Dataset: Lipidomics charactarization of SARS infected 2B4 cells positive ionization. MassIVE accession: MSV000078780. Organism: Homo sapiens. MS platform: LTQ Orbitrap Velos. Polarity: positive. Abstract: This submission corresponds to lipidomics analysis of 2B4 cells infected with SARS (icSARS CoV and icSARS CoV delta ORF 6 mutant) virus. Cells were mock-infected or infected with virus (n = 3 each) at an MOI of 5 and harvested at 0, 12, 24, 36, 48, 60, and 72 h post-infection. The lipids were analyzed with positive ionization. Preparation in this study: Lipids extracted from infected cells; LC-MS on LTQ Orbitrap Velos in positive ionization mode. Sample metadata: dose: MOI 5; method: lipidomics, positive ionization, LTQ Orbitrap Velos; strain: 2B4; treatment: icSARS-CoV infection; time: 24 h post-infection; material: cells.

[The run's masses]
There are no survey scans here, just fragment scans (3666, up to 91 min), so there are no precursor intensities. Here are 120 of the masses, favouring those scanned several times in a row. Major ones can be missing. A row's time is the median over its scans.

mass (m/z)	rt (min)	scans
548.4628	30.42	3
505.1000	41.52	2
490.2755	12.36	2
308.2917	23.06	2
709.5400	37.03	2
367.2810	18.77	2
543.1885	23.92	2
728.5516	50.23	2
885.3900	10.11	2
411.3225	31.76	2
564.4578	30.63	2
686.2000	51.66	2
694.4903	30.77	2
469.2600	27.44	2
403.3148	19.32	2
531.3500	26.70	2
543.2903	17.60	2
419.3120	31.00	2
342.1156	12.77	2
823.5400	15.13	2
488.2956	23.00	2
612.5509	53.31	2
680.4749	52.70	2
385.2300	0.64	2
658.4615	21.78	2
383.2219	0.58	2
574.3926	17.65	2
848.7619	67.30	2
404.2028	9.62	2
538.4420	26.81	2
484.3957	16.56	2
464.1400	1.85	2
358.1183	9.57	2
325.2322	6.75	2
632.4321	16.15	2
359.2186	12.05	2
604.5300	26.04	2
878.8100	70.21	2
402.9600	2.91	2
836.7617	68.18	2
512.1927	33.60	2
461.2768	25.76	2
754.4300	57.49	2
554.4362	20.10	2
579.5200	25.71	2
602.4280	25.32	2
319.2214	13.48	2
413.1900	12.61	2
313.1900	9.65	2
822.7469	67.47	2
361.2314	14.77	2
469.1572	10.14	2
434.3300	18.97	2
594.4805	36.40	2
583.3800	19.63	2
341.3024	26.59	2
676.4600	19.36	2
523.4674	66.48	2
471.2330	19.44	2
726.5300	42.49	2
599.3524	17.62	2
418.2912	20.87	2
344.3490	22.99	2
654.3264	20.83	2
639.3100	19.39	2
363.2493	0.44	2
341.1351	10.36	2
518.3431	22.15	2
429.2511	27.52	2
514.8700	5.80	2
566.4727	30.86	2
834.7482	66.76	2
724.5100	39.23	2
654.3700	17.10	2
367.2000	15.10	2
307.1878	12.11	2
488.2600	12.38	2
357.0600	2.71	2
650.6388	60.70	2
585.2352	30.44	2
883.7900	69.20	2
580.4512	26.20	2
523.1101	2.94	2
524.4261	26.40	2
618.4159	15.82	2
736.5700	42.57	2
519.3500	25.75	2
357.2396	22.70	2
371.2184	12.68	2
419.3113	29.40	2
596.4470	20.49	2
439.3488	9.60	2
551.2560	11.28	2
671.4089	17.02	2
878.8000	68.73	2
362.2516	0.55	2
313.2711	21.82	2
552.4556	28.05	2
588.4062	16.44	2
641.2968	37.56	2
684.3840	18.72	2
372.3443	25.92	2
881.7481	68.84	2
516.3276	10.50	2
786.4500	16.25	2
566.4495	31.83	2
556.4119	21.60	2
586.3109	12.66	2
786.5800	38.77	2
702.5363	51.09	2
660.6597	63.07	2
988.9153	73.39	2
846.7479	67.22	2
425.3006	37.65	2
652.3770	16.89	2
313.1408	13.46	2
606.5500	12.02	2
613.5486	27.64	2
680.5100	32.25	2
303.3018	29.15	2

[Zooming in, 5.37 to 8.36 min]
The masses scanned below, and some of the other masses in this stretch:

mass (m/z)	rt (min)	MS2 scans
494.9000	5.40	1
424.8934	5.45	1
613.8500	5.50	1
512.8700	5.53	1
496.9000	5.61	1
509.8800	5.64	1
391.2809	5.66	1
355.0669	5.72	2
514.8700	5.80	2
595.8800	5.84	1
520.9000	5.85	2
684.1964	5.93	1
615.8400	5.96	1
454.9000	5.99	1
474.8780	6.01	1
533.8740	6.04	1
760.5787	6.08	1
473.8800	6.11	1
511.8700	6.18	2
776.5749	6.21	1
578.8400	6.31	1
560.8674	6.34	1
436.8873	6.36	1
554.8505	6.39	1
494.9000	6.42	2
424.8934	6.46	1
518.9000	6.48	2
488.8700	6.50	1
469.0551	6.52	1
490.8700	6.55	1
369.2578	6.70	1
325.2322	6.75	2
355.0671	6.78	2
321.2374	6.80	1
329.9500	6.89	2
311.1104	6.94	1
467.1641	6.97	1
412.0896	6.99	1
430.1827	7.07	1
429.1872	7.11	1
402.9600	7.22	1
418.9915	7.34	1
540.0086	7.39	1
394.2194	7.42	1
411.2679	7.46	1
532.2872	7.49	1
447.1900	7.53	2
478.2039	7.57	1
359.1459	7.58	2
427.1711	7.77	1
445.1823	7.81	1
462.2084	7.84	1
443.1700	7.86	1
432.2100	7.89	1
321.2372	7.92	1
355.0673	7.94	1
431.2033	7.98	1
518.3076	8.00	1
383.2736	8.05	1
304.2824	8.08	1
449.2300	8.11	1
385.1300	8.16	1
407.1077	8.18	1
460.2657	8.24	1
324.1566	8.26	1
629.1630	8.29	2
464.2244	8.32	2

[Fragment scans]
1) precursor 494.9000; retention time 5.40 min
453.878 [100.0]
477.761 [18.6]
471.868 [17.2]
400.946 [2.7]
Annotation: Likely inorganic or metal-containing ion. This scan alone may not settle the call. Confidence 0.74.

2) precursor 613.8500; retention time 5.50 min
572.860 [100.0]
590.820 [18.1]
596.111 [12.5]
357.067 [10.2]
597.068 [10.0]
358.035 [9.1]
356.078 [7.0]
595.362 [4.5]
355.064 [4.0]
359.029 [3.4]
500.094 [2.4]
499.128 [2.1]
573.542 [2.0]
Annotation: Likely inorganic or metal-containing ion. This scan alone may not settle the call. Confidence 0.76.

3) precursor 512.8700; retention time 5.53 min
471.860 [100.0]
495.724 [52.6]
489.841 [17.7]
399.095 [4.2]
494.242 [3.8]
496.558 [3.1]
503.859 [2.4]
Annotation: Likely inorganic or metal-containing ion. Confidence 0.65.

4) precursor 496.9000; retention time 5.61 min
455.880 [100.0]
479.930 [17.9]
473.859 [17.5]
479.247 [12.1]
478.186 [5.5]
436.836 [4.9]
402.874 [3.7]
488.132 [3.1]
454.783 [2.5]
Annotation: Likely inorganic or metal-containing ion. This scan alone may not settle the call. Confidence 0.75.

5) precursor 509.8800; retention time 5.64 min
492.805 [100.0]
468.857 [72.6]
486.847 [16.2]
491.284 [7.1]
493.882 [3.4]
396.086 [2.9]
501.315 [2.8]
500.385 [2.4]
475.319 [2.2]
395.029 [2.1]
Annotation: Likely inorganic or metal-containing ion. Confidence 0.80.

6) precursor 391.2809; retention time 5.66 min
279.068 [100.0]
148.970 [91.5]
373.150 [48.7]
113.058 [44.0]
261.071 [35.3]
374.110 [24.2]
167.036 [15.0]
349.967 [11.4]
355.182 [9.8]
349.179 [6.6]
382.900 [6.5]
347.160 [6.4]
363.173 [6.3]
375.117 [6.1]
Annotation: Ion formula probably C24H39O4+. Much of the strong signal is not assigned to this ion.

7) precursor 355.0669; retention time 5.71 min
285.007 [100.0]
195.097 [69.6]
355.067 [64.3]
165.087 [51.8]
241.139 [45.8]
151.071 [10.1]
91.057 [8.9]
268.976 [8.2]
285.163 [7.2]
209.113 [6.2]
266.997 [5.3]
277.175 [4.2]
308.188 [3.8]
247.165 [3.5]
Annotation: Likely siloxane background ion. Confidence 0.95.

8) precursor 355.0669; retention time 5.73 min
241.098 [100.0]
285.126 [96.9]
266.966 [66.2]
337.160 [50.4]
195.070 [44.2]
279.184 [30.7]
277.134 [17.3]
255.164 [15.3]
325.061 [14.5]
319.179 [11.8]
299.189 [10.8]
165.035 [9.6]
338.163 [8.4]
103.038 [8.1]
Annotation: Likely siloxane background ion. This scan alone may not settle the call. Confidence 0.93.

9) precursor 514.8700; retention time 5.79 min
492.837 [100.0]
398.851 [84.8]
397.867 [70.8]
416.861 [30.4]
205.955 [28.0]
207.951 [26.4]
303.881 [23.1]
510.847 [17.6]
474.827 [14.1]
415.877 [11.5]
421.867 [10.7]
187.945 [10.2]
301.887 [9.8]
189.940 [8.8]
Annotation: Likely inorganic or metal-containing ion. Confidence 0.80.

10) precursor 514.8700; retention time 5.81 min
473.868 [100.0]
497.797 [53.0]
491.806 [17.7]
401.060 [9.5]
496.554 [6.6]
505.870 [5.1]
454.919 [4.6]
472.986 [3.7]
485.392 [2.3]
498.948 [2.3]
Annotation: Likely inorganic or metal-containing ion. This scan alone may not settle the call. Confidence 0.76.

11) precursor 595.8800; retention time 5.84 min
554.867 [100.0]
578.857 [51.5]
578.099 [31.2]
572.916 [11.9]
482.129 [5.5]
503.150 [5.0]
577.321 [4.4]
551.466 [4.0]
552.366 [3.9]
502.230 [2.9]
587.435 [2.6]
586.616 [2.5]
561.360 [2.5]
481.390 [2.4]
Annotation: Likely inorganic or metal-containing ion. This scan alone may not settle the call. Confidence 0.77.

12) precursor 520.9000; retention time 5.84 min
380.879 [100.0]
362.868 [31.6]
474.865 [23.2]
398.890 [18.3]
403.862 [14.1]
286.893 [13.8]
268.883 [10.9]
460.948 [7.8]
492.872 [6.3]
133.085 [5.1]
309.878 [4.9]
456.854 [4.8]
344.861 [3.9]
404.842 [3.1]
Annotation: Likely inorganic or metal-containing ion. Confidence 0.80.

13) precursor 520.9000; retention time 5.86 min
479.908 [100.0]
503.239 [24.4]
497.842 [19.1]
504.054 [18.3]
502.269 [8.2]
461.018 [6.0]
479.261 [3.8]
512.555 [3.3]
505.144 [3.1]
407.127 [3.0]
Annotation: Likely inorganic or metal-containing ion. This scan alone may not settle the call. Confidence 0.78.

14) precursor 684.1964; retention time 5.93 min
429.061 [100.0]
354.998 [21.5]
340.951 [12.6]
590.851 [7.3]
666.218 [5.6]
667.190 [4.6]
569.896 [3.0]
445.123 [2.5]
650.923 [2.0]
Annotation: Likely siloxane background ion. This scan alone may not settle the call. Confidence 0.93.

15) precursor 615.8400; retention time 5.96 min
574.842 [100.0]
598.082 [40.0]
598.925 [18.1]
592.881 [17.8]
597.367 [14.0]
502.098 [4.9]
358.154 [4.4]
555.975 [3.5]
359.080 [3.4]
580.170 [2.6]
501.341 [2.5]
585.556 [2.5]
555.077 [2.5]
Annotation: Likely inorganic or metal-containing ion. This scan alone may not settle the call. Confidence 0.78.

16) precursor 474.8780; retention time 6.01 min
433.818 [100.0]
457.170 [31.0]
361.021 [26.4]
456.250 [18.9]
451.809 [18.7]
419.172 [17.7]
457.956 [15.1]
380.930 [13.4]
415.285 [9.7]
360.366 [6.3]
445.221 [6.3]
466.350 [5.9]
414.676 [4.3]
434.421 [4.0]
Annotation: Likely inorganic or metal-containing ion. This scan alone may not settle the call. Confidence 0.77.

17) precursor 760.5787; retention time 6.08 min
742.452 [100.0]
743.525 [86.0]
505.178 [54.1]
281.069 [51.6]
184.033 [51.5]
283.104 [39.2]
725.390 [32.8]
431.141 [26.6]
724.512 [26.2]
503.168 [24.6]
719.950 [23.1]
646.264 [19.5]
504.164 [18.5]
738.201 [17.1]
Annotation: Ion formula probably C42H83NO8P+. Much of the strong signal is not assigned to this ion.

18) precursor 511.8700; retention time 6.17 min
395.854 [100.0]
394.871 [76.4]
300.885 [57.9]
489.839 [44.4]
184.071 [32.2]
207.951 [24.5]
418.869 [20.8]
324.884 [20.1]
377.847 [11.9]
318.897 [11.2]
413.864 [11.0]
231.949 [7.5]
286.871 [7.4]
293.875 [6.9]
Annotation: Likely inorganic or metal-containing ion. Confidence 0.80.

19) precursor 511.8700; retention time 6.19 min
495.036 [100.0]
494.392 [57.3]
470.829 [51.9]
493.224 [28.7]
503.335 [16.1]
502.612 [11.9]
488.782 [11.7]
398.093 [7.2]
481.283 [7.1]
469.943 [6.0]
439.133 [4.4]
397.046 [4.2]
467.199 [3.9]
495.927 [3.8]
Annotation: Likely inorganic or metal-containing ion. This scan alone may not settle the call. Confidence 0.78.

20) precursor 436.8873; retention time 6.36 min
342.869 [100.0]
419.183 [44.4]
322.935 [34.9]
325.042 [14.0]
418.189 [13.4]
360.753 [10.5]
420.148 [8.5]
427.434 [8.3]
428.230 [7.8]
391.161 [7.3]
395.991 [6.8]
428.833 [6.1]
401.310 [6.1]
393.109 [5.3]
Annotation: Likely inorganic or metal-containing ion. This scan alone may not settle the call. Confidence 0.78.

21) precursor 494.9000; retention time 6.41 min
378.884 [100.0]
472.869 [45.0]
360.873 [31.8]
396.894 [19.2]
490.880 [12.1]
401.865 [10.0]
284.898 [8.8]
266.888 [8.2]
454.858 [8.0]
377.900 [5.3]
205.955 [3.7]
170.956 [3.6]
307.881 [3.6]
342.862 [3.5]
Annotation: Likely inorganic or metal-containing ion. Confidence 0.80.

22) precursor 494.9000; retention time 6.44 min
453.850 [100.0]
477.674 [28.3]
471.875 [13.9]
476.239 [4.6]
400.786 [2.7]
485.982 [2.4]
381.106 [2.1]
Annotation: Likely inorganic or metal-containing ion. Confidence 0.65.

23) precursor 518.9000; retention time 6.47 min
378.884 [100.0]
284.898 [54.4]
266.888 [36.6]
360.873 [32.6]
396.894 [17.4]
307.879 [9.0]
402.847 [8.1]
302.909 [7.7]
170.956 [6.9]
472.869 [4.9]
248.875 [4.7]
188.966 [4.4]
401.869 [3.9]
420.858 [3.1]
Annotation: Likely inorganic or metal-containing ion. Confidence 0.80.

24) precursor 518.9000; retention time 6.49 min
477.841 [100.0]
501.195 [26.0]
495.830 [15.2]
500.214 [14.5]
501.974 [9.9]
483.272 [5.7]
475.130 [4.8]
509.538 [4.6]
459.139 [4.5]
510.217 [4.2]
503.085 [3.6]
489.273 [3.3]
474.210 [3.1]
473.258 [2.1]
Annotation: Likely inorganic or metal-containing ion. This scan alone may not settle the call. Confidence 0.78.

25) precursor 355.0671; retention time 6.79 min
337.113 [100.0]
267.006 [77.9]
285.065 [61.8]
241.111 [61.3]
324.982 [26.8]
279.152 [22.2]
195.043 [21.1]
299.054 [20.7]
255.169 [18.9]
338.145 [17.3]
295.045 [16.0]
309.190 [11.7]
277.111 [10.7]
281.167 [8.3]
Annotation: Likely siloxane background ion. This scan alone may not settle the call. Confidence 0.93.

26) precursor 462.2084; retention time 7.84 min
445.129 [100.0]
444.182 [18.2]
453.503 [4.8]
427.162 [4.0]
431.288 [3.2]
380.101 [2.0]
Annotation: Ion formula probably C24H32NO8+. Another ion of the same compound would help confirm this. Much of the strong signal is not assigned to this ion.

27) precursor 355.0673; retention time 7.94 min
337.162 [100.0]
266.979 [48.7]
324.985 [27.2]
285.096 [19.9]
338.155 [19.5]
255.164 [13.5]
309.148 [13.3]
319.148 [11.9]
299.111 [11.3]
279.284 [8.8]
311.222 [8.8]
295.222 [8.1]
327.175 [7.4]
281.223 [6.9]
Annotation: Likely inorganic or metal-containing ion. This scan alone may not settle the call. Confidence 0.78.

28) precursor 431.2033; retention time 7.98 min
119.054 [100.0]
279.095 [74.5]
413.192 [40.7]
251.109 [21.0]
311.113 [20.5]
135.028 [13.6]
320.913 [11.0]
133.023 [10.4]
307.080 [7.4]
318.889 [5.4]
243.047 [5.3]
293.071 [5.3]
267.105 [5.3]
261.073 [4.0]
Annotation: Composition C24H31O7+; not identified further. This scan alone may not settle the call.

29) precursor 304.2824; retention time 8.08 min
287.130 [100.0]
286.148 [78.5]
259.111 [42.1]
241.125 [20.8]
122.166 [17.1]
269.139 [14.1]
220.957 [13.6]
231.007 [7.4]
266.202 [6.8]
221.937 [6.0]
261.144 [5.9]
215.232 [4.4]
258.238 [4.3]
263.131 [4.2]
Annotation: Composition C17H38NO3+; not identified further. This scan alone may not settle the call. Much of the strong signal is not assigned to this ion.

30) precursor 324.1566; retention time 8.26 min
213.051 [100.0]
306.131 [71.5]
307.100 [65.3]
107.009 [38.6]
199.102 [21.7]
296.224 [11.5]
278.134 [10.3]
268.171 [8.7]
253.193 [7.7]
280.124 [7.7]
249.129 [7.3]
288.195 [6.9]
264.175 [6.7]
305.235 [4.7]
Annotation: Ion formula probably C20H22NO3+. This scan alone may not settle the call. Much of the strong signal is not assigned to this ion.

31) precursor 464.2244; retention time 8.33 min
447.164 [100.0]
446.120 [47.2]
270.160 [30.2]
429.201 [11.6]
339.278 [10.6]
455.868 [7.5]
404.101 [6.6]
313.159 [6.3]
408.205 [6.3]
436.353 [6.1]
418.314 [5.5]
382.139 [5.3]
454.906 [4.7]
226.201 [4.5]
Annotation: Ion formula probably C24H34NO8+. This scan alone may not settle the call. Much of the strong signal is not assigned to this ion.

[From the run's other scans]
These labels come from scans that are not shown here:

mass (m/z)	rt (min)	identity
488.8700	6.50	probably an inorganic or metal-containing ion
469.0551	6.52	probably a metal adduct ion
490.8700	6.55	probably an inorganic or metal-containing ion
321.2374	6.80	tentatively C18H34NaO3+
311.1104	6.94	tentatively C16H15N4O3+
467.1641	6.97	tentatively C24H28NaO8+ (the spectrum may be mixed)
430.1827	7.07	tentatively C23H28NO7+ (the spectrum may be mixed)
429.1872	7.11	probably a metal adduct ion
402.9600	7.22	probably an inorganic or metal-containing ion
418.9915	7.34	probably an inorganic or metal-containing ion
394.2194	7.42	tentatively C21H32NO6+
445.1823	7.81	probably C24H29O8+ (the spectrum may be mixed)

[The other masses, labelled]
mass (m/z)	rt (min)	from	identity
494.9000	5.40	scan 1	probably an inorganic or metal-containing ion
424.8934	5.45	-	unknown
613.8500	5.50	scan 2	probably an inorganic or metal-containing ion
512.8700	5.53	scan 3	probably an inorganic or metal-containing ion
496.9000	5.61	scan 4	probably an inorganic or metal-containing ion
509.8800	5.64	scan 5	probably an inorganic or metal-containing ion
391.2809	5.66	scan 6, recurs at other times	tentatively C24H39O4+ (the spectrum may be mixed) (perhaps background, or a peak's tail)
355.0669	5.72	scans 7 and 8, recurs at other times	probably a siloxane background ion (perhaps background, or a peak's tail)
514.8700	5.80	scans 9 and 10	probably an inorganic or metal-containing ion
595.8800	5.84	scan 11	probably an inorganic or metal-containing ion
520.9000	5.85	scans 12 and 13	probably an inorganic or metal-containing ion
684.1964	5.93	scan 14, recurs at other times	probably a siloxane background ion (perhaps background, or a peak's tail)
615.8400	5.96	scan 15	probably an inorganic or metal-containing ion
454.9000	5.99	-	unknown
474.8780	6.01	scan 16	probably an inorganic or metal-containing ion
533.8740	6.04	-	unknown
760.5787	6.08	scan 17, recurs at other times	tentatively C42H83NO8P+ (the spectrum may be mixed) (perhaps background, or a peak's tail)
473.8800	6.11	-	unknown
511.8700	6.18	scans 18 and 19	probably an inorganic or metal-containing ion
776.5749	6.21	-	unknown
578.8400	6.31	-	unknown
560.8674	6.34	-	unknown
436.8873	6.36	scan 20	probably an inorganic or metal-containing ion
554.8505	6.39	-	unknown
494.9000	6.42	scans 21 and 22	probably an inorganic or metal-containing ion
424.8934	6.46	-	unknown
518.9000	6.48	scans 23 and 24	probably an inorganic or metal-containing ion
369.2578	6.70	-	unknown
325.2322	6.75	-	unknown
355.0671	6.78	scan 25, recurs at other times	probably a siloxane background ion (perhaps background, or a peak's tail)
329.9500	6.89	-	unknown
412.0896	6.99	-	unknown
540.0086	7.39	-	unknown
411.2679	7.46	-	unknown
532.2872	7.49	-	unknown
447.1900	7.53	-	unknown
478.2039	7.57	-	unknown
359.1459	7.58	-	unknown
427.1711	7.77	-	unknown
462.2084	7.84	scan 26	tentatively C24H32NO8+ (the spectrum may be mixed)
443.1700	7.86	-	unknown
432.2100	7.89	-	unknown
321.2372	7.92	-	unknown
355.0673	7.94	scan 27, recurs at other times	probably an inorganic or metal-containing ion (perhaps background, or a peak's tail)
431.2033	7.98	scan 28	probably C24H31O7+
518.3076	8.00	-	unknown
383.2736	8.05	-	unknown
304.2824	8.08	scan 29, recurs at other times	probably C17H38NO3+ (the spectrum may be mixed) (perhaps background, or a peak's tail)
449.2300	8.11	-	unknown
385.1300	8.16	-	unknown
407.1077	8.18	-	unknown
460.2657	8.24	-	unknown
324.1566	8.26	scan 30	tentatively C20H22NO3+ (the spectrum may be mixed)
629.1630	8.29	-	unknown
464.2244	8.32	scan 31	tentatively C24H34NO8+ (the spectrum may be mixed)